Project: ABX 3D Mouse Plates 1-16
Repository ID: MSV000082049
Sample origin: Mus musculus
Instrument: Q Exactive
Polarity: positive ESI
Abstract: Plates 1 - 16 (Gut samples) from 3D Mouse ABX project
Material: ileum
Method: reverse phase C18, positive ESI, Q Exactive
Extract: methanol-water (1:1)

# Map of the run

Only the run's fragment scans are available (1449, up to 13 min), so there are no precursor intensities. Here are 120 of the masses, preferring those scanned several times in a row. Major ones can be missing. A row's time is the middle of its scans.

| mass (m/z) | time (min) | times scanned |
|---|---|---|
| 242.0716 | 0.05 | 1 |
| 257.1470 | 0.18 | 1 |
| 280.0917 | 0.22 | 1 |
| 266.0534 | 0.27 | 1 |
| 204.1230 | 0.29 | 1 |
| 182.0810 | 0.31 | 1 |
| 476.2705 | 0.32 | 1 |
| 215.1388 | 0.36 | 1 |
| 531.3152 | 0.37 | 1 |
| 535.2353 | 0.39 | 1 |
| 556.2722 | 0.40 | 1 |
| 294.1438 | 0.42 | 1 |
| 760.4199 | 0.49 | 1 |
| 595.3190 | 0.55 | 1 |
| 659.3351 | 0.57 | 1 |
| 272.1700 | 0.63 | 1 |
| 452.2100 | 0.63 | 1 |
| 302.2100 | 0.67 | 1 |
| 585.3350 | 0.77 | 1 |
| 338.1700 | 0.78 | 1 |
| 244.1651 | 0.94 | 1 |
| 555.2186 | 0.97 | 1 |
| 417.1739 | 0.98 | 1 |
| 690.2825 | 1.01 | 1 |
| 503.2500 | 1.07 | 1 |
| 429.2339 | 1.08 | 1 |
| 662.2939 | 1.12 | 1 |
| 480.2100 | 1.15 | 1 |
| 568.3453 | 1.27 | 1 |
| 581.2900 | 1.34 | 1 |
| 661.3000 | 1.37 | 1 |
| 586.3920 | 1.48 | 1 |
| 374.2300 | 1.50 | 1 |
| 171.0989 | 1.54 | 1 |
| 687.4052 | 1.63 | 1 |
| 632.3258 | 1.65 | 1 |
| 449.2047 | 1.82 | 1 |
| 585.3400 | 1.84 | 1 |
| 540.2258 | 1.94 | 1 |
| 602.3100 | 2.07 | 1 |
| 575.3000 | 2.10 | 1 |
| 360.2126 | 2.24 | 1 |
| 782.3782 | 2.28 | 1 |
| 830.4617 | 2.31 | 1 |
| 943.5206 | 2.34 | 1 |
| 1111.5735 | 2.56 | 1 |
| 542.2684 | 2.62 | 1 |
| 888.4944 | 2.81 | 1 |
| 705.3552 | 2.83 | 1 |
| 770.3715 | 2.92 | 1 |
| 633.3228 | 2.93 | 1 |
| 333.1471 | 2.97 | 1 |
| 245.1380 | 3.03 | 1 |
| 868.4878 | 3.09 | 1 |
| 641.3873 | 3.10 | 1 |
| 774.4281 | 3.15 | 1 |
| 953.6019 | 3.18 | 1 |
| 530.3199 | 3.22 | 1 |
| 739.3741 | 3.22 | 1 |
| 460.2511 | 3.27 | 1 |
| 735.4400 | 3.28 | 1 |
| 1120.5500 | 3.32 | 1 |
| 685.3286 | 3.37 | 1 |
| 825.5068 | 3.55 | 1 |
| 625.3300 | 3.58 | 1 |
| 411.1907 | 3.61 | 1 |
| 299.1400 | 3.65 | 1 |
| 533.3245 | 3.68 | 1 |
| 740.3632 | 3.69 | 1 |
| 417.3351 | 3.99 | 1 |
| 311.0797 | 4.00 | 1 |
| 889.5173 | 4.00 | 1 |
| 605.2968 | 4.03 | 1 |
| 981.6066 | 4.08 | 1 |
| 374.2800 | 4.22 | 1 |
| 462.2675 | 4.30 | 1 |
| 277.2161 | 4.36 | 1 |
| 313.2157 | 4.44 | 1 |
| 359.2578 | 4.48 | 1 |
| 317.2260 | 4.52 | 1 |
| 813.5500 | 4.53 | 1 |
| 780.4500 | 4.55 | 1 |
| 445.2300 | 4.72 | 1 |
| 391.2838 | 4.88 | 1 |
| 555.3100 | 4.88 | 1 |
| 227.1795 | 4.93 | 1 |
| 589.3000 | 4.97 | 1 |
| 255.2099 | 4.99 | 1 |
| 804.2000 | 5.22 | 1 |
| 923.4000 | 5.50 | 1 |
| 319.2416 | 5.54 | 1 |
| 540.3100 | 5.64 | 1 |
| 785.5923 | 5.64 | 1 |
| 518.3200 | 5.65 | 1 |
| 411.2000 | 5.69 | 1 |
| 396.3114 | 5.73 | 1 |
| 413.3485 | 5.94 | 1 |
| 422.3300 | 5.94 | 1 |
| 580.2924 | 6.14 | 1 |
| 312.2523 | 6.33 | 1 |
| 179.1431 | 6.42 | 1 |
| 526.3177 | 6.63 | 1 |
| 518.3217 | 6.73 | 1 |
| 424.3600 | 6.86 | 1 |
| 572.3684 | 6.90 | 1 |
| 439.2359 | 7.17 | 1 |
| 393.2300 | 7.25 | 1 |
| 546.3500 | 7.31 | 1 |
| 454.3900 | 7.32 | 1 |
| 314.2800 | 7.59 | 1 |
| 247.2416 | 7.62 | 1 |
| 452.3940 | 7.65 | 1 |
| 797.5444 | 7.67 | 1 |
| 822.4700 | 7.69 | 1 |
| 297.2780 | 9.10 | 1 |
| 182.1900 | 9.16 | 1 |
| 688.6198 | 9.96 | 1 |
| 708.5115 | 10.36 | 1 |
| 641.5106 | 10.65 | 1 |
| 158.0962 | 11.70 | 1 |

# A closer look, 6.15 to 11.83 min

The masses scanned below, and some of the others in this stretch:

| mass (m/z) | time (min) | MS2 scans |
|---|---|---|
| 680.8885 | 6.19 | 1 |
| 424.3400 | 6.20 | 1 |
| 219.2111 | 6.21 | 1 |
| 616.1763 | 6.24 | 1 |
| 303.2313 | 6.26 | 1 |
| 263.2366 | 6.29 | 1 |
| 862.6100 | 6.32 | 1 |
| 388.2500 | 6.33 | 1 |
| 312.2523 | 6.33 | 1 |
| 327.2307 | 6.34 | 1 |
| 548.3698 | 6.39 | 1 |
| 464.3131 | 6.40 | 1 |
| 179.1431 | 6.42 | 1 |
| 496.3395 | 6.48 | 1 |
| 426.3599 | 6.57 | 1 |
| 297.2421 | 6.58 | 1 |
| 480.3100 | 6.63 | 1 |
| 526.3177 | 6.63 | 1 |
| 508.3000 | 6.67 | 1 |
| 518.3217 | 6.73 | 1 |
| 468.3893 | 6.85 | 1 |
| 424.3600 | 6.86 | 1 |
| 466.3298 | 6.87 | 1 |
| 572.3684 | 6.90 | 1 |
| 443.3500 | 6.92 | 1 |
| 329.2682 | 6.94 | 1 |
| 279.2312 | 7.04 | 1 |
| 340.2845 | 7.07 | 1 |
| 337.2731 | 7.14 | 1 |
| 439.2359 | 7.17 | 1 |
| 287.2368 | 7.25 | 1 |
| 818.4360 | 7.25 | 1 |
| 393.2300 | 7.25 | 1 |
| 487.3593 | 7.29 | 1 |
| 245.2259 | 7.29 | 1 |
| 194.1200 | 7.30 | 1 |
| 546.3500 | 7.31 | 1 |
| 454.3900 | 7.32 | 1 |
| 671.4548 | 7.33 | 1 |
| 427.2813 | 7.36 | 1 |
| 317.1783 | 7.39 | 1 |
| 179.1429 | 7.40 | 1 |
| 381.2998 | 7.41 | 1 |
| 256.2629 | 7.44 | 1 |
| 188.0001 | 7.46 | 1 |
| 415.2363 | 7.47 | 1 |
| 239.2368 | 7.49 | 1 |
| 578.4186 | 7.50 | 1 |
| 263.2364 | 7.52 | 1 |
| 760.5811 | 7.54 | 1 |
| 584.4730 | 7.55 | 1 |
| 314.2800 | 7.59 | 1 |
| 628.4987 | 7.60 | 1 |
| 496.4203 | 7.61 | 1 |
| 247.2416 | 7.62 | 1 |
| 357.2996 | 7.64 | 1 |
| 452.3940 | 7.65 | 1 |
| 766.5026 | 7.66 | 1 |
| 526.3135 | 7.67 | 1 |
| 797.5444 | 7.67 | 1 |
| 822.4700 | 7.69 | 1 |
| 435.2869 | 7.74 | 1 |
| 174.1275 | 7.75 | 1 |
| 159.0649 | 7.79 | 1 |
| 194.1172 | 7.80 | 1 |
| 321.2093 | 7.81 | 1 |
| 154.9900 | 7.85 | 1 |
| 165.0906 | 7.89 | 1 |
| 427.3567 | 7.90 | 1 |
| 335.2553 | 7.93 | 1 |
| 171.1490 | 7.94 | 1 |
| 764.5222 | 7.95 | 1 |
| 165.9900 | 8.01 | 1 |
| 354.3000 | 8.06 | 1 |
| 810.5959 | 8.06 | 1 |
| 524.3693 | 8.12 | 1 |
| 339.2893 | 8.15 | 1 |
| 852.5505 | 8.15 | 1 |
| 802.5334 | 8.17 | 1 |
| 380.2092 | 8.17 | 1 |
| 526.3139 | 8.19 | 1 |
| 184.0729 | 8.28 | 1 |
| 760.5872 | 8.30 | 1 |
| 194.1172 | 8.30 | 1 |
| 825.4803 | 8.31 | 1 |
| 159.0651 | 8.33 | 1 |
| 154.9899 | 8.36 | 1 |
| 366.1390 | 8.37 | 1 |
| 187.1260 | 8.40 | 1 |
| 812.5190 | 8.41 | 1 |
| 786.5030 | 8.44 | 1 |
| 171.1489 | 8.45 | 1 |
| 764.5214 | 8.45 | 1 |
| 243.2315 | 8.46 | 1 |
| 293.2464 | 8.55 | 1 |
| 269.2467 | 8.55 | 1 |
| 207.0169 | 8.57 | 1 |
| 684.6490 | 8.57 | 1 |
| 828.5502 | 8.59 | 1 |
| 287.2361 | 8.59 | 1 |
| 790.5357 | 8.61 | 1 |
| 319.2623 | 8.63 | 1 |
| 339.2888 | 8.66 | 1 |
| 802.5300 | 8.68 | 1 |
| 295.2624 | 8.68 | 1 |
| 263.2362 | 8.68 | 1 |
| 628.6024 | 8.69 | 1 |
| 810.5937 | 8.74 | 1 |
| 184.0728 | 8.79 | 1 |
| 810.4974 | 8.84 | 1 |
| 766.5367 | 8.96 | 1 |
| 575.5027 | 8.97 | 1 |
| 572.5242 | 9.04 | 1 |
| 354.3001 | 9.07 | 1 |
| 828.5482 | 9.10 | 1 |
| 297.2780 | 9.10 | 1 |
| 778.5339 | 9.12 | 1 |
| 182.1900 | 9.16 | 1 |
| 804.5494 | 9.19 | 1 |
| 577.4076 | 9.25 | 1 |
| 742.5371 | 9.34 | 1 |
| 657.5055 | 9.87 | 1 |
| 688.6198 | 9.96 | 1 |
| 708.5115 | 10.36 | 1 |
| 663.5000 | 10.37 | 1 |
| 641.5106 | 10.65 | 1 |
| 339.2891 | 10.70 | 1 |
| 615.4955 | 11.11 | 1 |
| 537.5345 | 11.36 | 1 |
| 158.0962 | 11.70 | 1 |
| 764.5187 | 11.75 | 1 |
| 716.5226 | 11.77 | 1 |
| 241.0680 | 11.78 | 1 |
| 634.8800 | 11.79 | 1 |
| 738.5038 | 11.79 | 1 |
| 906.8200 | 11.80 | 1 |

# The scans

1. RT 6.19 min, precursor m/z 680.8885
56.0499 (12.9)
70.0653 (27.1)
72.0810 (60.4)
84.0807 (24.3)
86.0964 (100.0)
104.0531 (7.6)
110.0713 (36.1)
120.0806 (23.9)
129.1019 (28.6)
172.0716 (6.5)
Fragments with one fitting formula: 110.0713 C5H8N3+, 86.0964 C5H12N+, 84.0807 C5H10N+, 72.0810 C4H10N+, 70.0653 C4H8N+. Often a marker: 110.0713 (histidine immonium), 86.0964 (leucine or isoleucine immonium), 84.0807 (lysine or pipecolate immonium); isomers are possible.

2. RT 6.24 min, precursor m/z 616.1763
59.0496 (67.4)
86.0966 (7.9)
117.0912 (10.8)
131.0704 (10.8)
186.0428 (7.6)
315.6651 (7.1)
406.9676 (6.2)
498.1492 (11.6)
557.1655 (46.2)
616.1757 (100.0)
Fragments with one fitting formula: 131.0704 C6H11O3+, 117.0912 C6H13O2+, 86.0966 C5H12N+, 59.0496 C3H7O+. Tentative formulas, best first: C28H30N3O13+ 0.28.

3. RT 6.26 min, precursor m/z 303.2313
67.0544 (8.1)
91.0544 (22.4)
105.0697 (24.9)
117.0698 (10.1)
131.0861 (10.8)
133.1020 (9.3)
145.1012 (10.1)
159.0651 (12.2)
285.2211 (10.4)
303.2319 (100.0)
Ion formula C20H31O2+; adduct and structure open.

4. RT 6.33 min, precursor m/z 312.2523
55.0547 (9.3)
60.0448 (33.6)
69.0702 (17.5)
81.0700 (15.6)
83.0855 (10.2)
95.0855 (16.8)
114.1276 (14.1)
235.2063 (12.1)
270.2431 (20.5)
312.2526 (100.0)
Ion formula C18H34NO3+; adduct and structure open.

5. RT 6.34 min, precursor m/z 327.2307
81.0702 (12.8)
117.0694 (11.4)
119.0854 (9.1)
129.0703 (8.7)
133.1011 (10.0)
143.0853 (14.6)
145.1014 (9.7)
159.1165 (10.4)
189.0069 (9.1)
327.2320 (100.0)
Ion formula C22H31O2+; adduct and structure open.

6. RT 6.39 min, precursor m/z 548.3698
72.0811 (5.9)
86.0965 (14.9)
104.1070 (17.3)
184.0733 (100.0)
LPC 20:2, C28H54NO7P, [M+H]+; lysophosphatidylcholine by its class-specific fragments. Double-bond position and branching are not determined.

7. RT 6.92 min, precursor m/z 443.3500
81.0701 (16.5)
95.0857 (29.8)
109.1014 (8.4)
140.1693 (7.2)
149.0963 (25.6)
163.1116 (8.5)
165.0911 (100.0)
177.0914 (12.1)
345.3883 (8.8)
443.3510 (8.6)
Ion formula C29H47O3+; adduct and structure open.

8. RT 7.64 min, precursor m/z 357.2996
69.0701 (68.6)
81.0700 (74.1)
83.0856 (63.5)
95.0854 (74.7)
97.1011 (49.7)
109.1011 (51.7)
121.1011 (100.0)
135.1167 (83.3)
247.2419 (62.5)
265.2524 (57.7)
A weak lead: MG 18:1, C21H40O4, [M+H]+.

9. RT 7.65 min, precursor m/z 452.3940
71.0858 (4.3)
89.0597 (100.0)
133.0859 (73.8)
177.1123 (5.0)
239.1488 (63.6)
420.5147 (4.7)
[M+NH4]+ of C24H50O6; probably CCCCCCCCCCCCCCOCCOCCOCCOCCOCCO or a near isomer. Likely class: Organooxygen compounds.

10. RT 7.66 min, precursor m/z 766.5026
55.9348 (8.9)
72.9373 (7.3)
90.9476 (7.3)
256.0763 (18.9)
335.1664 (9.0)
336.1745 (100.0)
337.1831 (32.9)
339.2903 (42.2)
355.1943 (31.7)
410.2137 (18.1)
No confident match or formula.

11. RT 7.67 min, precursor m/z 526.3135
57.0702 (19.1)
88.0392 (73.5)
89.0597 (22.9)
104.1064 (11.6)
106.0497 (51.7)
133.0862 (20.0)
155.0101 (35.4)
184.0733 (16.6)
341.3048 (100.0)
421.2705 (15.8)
A weak lead: LPS 18:0, C24H48NO9P, [M+H]+.

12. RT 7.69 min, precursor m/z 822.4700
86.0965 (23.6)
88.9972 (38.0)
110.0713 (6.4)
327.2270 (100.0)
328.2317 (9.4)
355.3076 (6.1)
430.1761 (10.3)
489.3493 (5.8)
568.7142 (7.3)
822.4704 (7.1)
Fragments with one fitting formula: 110.0713 C5H8N3+, 86.0965 C5H12N+. Often a marker: 86.0965 (leucine or isoleucine immonium); isomers are possible.

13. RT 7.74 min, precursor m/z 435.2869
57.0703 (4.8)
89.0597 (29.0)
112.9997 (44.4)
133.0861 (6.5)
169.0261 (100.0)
Ion C22H44O6P+, likely [M+H]+ of C22H43O6P; structure open. This scan alone may not settle the call.
Candidates for C22H43O6P [M+H]+, with the chance of each:
  CCCCCCCCC=CCCCCCCC=COCC(O)COP(=O)(O)OC (in silico) (0.12)
  something else (0.88)

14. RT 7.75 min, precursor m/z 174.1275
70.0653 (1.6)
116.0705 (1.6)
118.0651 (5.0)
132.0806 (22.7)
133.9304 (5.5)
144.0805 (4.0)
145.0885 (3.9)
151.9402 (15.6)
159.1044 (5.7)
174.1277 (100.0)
Losses from the precursor: C3H6 to 132.0806, C4H8 to 118.0651. Likely 2,2,4-Trimethyl-1,2-dihydroquinoline, CC1=CC(C)(C)Nc2ccccc21 (C12H15N, [M+H]+).
Candidates for C12H15N [M+H]+, with the chance of each:
  2,2,4-Trimethyl-1,2-dihydroquinoline, CC1=CC(C)(C)Nc2ccccc21 (0.79)
  something else (0.21)

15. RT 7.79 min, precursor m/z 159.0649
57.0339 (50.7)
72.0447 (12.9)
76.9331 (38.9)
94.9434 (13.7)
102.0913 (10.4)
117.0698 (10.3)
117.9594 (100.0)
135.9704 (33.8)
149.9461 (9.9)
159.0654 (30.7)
Ion formula probably C7H11O4+. This scan alone may not settle the call.

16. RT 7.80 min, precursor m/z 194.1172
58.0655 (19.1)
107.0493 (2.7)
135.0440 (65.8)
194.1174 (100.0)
Losses from the precursor: C3H9N to 135.0440. [M]+ of C11H16NO2; best candidate, uncertain: (4-carboxyphenyl)methyl-trimethylazanium, C[N+](C)(C)Cc1ccc(C(=O)O)cc1.
Candidates for C11H16NO2 [M]+, with the chance of each:
  (4-carboxyphenyl)methyl-trimethylazanium, C[N+](C)(C)Cc1ccc(C(=O)O)cc1 (0.58)
  (3-carboxyphenyl)methyl-trimethylazanium, C[N+](C)(C)Cc1cccc(C(=O)O)c1 (0.06)
  something else (0.36)

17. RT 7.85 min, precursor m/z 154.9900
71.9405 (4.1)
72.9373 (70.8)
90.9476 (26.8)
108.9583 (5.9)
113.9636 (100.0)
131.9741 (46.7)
Reads as inorganic or metal-containing ion.

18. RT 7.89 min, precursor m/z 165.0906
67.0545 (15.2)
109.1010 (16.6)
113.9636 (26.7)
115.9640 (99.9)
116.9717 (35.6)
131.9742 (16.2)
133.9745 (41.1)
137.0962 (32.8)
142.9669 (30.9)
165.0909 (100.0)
Losses from the precursor: CO to 137.0962. Fragments with one fitting formula: 137.0962 C9H13O+, 109.1010 C8H13+, 67.0545 C5H7+.

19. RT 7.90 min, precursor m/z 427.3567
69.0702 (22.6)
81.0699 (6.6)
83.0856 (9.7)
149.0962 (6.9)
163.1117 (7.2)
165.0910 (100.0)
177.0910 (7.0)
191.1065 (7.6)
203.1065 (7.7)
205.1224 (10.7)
Ion C29H47O2+, likely [M+H]+ of C29H46O2; structure open. Likely class: Prenol lipids.
Candidates for C29H46O2 [M+H]+, with the chance of each:
  CC(C)=CCCC(C)=CCCC(C)CCCC1(C)CCc2c(C)c(O)c(C)c(C)c2O1 (0.49)
  something else (0.51)

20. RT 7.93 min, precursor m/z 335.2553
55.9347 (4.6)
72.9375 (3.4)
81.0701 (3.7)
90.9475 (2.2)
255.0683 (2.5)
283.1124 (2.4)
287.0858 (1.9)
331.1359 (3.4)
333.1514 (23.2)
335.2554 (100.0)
Ion formula C19H36NaO3+; adduct and structure open. This ion alone may not settle the call.

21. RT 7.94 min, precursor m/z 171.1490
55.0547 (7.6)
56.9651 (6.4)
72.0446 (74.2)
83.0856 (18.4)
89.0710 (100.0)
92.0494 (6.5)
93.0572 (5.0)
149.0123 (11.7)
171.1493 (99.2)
Ion C9H19N2O+, likely [M+H]+ of C9H18N2O; structure open.
Candidates for C9H18N2O [M+H]+, with the chance of each:
  3-Cyclohexyl-1,1-dimethylurea, CN(C)C(=O)NC1CCCCC1 (0.28)
  something else (0.72)

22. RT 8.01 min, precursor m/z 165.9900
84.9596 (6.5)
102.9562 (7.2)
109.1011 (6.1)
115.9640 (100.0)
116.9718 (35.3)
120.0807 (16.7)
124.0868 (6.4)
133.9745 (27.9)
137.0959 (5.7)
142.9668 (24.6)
Reads as inorganic or metal-containing ion.

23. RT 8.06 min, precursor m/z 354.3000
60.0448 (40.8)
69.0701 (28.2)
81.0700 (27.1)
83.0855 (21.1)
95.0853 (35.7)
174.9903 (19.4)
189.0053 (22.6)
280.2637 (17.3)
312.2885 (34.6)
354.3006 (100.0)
Ion C21H40NO3+, likely [M+H]+ of C21H39NO3; structure open. Likely class: Fatty Acyls.
Candidates, with the chance of each:
  methyl 10-acetamido-9-hydroxyoctadecanoate, CCCCCCCCC(NC(C)=O)C(O)CCCCCCCC(=O)OC as [M+H-H2O]+ (0.18)
  CCCCCCCCC1N=C(C)OC1CCCCCCCC(=O)OC as [M+H]+ (0.08)
  methyl 8-[(2S,3R)-1-acetyl-3-octylaziridin-2-yl]octanoate, CCCCCCCCC1C(CCCCCCCC(=O)OC)N1C(C)=O as [M+H]+ (0.07)
  CCCCCCCCC1OC(C)=NC1CCCCCCCC(=O)OC as [M+H]+ (0.06)
  something else (0.61)

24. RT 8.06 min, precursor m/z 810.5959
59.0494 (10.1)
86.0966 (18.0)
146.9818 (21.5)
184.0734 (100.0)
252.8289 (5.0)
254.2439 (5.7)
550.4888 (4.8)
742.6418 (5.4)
Ion C46H85NO8P+, likely [M+H]+ of C46H84NO8P; structure open. Likely class: Glycerophospholipids. This scan alone may not settle the call.

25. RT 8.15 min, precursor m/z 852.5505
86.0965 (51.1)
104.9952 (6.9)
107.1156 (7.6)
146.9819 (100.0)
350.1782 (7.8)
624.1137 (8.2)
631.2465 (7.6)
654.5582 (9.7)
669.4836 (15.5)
A weak lead: PC 40:8, C48H80NO8P, [M+Na]+.

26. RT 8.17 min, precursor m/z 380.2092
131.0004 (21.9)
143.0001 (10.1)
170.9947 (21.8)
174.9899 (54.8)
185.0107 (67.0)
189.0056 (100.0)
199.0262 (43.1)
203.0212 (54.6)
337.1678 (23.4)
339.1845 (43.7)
Reads as metal adduct ion.

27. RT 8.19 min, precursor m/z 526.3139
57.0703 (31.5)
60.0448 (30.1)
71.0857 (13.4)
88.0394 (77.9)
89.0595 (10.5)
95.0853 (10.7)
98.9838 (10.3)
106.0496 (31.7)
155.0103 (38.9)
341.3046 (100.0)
A weak lead: LPS 18:0, C24H48NO9P, [M+H]+.

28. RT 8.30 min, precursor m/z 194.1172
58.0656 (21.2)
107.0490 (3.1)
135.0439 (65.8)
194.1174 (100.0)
Losses from the precursor: C3H9N to 135.0439. [M]+ of C11H16NO2; best candidate, uncertain: (4-carboxyphenyl)methyl-trimethylazanium, C[N+](C)(C)Cc1ccc(C(=O)O)cc1.
Candidates for C11H16NO2 [M]+, with the chance of each:
  (4-carboxyphenyl)methyl-trimethylazanium, C[N+](C)(C)Cc1ccc(C(=O)O)cc1 (0.58)
  (3-carboxyphenyl)methyl-trimethylazanium, C[N+](C)(C)Cc1cccc(C(=O)O)c1 (0.06)
  something else (0.36)

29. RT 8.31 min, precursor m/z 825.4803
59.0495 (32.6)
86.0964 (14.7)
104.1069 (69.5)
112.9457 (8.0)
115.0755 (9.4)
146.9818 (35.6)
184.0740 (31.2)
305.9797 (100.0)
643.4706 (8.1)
Fragments with one fitting formula: 115.0755 C6H11O2+, 104.1069 C5H14NO+, 86.0964 C5H12N+, 59.0495 C3H7O+. Often a marker: 104.1069 (choline); isomers are possible.

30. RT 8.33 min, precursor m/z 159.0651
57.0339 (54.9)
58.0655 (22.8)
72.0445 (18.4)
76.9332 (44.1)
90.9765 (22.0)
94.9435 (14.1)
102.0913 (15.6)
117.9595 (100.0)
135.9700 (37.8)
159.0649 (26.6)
Reads as inorganic or metal-containing ion. This scan alone may not settle the call.

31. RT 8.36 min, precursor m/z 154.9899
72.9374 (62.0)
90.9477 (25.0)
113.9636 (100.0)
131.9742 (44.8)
Reads as inorganic or metal-containing ion.

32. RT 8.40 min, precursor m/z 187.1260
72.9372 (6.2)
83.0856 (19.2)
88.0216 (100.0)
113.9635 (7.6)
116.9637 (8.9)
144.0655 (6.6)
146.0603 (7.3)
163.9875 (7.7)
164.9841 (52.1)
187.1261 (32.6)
[M+H]+ of C9H18N2S; best candidate, uncertain: 3-cyclohexyl-1,1-dimethylthiourea, CN(C)C(=S)NC1CCCCC1.
Candidates for C9H18N2S [M+H]+, with the chance of each:
  3-cyclohexyl-1,1-dimethylthiourea, CN(C)C(=S)NC1CCCCC1 (0.53)
  something else (0.47)

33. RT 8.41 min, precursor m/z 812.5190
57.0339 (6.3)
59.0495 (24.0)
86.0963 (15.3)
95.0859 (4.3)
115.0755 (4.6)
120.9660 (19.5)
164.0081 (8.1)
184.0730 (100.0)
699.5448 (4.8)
Ion formula probably C47H75NO8P+. Likely class: Glycerophospholipids.

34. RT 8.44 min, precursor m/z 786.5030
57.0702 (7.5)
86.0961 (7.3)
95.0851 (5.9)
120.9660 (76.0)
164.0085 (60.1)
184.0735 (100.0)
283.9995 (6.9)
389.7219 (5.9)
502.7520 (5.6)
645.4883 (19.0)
Ion formula probably C43H74NNaO8P+. Likely class: Glycerophospholipids.

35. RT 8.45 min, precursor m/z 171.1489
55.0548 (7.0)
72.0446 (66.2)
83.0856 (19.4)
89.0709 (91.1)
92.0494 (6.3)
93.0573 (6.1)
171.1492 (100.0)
Ion C9H19N2O+, likely [M+H]+ of C9H18N2O; structure open.
Candidates for C9H18N2O [M+H]+, with the chance of each:
  3-Cyclohexyl-1,1-dimethylurea, CN(C)C(=O)NC1CCCCC1 (0.28)
  something else (0.72)

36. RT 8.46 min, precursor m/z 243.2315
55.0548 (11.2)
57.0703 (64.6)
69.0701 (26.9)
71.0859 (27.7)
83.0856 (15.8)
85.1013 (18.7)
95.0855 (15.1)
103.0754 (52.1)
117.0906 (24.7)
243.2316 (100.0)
Ion C15H31O2+, likely [M+H]+ of C15H30O2; structure open. Likely class: Fatty Acyls.
Candidates for C15H30O2 [M+H]+, with the chance of each:
  Pentadecanoic acid, CCCCCCCCCCCCCCC(=O)O (0.12)
  Methyl tetradecanoate, CCCCCCCCCCCCCC(=O)OC (0.04)
  something else (0.84)

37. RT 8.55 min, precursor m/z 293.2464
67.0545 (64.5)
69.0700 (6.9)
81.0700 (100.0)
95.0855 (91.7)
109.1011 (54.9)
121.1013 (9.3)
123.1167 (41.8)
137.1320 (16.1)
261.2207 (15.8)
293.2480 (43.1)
Losses from the precursor: CH4O to 261.2207. A weak lead: FA 18:3 methyl ester, C19H32O2, [M+H]+.

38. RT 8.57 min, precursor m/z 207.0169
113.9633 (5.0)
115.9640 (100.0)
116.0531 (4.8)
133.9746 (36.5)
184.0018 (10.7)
Reads as inorganic or metal-containing ion. This scan alone may not settle the call.

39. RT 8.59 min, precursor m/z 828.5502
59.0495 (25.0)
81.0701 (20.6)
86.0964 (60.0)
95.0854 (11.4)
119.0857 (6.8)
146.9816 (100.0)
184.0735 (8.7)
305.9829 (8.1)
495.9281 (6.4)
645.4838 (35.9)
Likely the lipid PC 38:6 (C46H80NO8P, [M+Na]+).

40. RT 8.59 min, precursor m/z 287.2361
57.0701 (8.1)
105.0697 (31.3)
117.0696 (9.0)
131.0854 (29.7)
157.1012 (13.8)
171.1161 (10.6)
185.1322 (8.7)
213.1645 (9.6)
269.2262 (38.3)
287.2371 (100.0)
Losses from the precursor: H2O to 269.2262. Ion formula C20H31O+; adduct and structure open. This scan alone may not settle the call.

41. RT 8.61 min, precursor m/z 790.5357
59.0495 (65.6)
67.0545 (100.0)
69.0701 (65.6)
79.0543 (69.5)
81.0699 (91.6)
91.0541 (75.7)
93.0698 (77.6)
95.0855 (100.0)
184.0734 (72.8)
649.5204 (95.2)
Ion formula probably C45H77NO8P+. Likely class: Glycerophospholipids.

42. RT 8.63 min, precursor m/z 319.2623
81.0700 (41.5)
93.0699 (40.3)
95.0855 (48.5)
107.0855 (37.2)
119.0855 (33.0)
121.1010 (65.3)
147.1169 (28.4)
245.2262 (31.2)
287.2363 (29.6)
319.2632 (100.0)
Losses from the precursor: CH4O to 287.2363. A weak lead: FA 20:3;O methyl ester, C21H36O3, [M+H-H2O]+.

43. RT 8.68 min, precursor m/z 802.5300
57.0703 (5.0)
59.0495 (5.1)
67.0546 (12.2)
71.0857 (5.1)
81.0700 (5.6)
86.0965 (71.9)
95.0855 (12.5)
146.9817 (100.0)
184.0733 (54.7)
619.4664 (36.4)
Ion formula C44H78NNaO8P+; adduct and structure open. Likely class: Glycerophospholipids.

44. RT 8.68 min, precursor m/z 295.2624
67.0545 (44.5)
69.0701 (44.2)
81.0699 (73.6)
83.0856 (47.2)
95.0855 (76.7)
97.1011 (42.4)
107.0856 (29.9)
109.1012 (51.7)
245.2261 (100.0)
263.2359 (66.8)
Losses from the precursor: CH4O to 263.2359. A weak lead: FA 18:1;O methyl ester, C19H36O3, [M+H-H2O]+.

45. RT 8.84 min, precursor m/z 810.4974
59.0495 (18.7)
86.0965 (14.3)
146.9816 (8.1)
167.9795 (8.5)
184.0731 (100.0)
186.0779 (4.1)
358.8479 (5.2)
Fragments with one fitting formula: 86.0965 C5H12N+, 59.0495 C3H7O+.

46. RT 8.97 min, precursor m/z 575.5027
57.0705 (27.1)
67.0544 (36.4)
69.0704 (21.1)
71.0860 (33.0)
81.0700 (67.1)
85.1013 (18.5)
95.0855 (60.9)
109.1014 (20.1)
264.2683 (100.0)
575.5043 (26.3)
Ion formula C37H67O4+; adduct and structure open. Likely class: Glycerolipids.

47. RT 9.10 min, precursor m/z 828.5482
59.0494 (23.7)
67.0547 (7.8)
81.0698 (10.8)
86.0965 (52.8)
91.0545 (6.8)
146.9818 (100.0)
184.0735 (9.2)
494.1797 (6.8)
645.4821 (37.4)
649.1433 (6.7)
Likely the lipid PC 38:6 (C46H80NO8P, [M+Na]+).

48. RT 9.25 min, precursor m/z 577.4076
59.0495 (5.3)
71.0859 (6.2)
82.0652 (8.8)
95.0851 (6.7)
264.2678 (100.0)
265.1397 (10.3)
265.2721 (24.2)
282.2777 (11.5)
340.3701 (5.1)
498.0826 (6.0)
Fragments with one fitting formula: 95.0851 C7H11+, 82.0652 C5H8N+, 71.0859 C5H11+, 59.0495 C3H7O+.

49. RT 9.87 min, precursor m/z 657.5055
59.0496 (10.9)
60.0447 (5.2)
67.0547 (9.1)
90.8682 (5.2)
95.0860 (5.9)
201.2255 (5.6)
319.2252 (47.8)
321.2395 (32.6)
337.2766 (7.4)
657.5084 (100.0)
Ion formula probably C39H70NaO6+.

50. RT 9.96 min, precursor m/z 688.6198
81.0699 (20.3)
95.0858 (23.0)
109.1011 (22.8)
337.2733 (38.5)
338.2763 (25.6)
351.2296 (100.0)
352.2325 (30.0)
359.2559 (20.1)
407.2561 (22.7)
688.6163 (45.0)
Fragments with one fitting formula: 109.1011 C8H13+, 95.0858 C7H11+, 81.0699 C6H9+.

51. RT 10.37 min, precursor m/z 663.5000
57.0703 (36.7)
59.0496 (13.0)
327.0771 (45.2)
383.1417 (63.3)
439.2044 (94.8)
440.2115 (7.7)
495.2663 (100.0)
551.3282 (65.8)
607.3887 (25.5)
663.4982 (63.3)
Fragments with one fitting formula: 59.0496 C3H7O+, 57.0703 C4H9+.

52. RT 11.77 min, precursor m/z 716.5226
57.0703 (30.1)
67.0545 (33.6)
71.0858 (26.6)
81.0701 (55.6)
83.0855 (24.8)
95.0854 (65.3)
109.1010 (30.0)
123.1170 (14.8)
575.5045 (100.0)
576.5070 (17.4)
Level 3: PE 34:2 | C39H74NO8P | [M+H]+.

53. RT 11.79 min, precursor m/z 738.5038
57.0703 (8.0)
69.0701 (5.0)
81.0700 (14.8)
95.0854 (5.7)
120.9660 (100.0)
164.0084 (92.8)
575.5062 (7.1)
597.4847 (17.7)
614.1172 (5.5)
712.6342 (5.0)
Comes out with scan 52, and together they fit one molecule, C39H74NO8P, as [M+H]+ there and [M+Na]+ here. The ion is then C39H74NNaO8P+.

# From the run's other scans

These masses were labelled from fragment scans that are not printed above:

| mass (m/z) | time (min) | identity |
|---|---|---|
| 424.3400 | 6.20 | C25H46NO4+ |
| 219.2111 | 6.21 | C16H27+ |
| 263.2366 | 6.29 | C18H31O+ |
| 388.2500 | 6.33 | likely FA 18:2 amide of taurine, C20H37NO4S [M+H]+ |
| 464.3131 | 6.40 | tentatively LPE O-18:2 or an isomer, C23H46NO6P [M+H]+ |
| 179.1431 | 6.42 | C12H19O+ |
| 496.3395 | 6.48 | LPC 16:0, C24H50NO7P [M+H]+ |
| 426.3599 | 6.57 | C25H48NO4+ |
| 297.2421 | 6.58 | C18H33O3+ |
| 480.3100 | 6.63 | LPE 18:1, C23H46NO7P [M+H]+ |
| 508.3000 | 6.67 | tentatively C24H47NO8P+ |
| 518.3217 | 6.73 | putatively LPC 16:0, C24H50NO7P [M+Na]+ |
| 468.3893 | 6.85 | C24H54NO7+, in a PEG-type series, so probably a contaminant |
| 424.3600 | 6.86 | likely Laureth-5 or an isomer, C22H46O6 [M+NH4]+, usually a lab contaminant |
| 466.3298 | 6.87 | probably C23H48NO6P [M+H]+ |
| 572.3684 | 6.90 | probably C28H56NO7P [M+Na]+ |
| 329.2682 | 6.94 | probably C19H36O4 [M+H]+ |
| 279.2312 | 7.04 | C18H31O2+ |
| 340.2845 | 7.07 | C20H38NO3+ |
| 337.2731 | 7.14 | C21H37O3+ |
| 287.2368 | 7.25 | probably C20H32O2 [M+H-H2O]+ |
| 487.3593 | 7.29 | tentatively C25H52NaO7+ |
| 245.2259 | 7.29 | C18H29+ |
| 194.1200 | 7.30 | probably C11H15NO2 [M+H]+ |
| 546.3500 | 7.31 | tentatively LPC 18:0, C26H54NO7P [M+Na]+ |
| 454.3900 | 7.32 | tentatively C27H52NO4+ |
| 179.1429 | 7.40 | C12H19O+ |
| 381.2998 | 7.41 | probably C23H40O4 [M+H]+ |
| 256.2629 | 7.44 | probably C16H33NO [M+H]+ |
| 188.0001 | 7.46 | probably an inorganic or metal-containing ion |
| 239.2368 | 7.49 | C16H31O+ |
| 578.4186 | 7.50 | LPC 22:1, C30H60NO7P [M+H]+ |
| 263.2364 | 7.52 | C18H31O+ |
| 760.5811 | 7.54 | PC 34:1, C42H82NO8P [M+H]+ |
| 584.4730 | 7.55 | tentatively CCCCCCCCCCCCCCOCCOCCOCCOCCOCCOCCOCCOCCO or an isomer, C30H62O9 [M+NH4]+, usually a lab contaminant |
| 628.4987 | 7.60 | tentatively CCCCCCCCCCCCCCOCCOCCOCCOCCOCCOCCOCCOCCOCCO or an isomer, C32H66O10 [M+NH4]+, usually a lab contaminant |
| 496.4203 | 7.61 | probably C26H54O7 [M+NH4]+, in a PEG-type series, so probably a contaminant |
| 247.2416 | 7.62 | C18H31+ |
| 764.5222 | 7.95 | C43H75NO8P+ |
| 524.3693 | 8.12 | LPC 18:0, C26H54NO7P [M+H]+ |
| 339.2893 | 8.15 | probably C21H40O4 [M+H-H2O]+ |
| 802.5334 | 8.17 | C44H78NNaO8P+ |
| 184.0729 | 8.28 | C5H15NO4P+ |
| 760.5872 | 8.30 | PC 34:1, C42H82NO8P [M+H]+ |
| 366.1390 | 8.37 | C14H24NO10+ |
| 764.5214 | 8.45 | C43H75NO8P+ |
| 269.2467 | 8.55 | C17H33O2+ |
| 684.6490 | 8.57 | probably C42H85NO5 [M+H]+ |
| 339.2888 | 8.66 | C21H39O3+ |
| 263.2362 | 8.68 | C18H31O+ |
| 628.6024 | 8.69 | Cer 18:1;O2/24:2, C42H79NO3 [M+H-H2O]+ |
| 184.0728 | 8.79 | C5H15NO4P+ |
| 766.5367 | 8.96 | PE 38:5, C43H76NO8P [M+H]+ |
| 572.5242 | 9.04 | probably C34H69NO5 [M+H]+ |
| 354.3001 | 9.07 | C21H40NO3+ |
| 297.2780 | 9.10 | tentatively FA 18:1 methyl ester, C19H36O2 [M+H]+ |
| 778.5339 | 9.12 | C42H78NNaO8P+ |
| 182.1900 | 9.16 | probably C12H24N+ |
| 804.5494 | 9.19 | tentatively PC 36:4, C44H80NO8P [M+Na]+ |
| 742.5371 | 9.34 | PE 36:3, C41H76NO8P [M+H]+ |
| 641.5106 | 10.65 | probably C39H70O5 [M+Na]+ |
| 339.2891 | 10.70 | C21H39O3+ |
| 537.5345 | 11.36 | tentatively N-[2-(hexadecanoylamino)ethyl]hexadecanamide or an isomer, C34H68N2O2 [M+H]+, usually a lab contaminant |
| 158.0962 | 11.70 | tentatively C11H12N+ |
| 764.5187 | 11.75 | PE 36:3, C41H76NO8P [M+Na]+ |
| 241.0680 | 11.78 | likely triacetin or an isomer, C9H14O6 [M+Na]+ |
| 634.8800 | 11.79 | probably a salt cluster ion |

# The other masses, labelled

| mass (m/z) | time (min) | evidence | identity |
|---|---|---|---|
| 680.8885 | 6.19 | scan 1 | not assigned |
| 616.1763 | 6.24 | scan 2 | not assigned |
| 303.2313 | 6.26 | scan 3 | C20H31O2+ |
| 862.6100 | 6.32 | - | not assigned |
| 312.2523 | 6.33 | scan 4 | C18H34NO3+ |
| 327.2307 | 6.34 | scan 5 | C22H31O2+ |
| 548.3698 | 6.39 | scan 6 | LPC 20:2, C28H54NO7P [M+H]+ |
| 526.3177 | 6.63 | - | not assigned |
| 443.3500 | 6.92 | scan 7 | C29H47O3+ |
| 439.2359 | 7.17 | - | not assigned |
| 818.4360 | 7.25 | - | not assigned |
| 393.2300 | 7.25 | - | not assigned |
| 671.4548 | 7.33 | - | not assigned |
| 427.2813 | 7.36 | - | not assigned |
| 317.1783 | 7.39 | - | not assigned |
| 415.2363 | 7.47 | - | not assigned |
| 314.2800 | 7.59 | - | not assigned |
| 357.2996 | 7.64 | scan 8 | tentatively MG 18:1, C21H40O4 [M+H]+ |
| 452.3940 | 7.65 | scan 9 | likely CCCCCCCCCCCCCCOCCOCCOCCOCCOCCO or an isomer, C24H50O6 [M+NH4]+, usually a lab contaminant |
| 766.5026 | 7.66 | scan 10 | not assigned |
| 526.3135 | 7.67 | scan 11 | tentatively LPS 18:0, C24H48NO9P [M+H]+ |
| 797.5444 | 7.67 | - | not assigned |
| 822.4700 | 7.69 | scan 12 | not assigned |
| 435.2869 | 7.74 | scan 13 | probably C22H43O6P [M+H]+ |
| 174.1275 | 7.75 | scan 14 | likely 2,2,4-Trimethyl-1,2-dihydroquinoline, C12H15N [M+H]+, usually a lab contaminant |
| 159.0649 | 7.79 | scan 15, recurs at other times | tentatively C7H11O4+ (perhaps background, or a peak's tail) |
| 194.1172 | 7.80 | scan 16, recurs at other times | tentatively (4-carboxyphenyl)methyl-trimethylazanium, C11H16NO2 [M]+, usually a lab contaminant (perhaps background, or a peak's tail) |
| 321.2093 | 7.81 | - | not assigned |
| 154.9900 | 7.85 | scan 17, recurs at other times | probably an inorganic or metal-containing ion (perhaps background, or a peak's tail) |
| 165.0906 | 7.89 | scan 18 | not assigned |
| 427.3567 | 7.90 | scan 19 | probably C29H46O2 [M+H]+ |
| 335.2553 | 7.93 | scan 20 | probably C19H36NaO3+ |
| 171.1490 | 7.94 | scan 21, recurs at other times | probably C9H18N2O [M+H]+ (perhaps background, or a peak's tail) |
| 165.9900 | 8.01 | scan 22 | probably an inorganic or metal-containing ion |
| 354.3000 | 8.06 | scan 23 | probably C21H39NO3 [M+H]+ |
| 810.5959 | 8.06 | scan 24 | probably C46H84NO8P [M+H]+ |
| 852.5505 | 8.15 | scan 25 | tentatively PC 40:8, C48H80NO8P [M+Na]+ |
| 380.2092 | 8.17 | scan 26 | probably a metal adduct ion |
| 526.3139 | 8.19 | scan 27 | tentatively LPS 18:0, C24H48NO9P [M+H]+ |
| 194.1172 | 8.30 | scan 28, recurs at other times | tentatively (4-carboxyphenyl)methyl-trimethylazanium, C11H16NO2 [M]+, usually a lab contaminant (perhaps background, or a peak's tail) |
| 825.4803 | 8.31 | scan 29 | not assigned |
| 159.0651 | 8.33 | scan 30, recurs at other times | probably an inorganic or metal-containing ion (perhaps background, or a peak's tail) |
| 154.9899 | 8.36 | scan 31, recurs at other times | probably an inorganic or metal-containing ion (perhaps background, or a peak's tail) |
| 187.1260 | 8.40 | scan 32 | tentatively 3-cyclohexyl-1,1-dimethylthiourea, C9H18N2S [M+H]+ |
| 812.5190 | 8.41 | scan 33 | tentatively C47H75NO8P+ |
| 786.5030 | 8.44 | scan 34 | tentatively C43H74NNaO8P+ |
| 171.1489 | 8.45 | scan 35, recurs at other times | probably C9H18N2O [M+H]+ (perhaps background, or a peak's tail) |
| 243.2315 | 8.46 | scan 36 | probably C15H30O2 [M+H]+ |
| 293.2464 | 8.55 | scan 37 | tentatively FA 18:3 methyl ester, C19H32O2 [M+H]+ |
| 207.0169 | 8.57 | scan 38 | probably an inorganic or metal-containing ion |
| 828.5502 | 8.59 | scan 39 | likely PC 38:6, C46H80NO8P [M+Na]+ |
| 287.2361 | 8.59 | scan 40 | probably C20H31O+ |
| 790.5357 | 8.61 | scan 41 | tentatively C45H77NO8P+ |
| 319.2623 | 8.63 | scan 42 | tentatively FA 20:3;O methyl ester, C21H36O3 [M+H-H2O]+ |
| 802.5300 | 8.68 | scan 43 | C44H78NNaO8P+ |
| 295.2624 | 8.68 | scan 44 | tentatively FA 18:1;O methyl ester, C19H36O3 [M+H-H2O]+ |
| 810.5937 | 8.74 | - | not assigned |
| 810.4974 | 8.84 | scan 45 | not assigned |
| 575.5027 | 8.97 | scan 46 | C37H67O4+ |
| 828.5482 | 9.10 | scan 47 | likely PC 38:6, C46H80NO8P [M+Na]+ |
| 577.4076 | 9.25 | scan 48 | not assigned |
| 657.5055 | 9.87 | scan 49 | tentatively C39H70NaO6+ |
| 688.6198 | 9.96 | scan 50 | not assigned |
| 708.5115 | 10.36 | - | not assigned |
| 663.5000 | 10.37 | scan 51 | not assigned |
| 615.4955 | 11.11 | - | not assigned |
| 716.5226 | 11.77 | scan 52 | PE 34:2, C39H74NO8P [M+H]+ |
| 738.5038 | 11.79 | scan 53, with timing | probably [M+Na]+ of the molecule that gives 716.5226 (PE 34:2) |
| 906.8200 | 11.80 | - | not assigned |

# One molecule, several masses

- At 11.77 min, 2 masses probably come from one molecule, PE 34:2 (C39H74NO8P): 716.5226 [M+H]+ and 738.5038 [M+Na]+.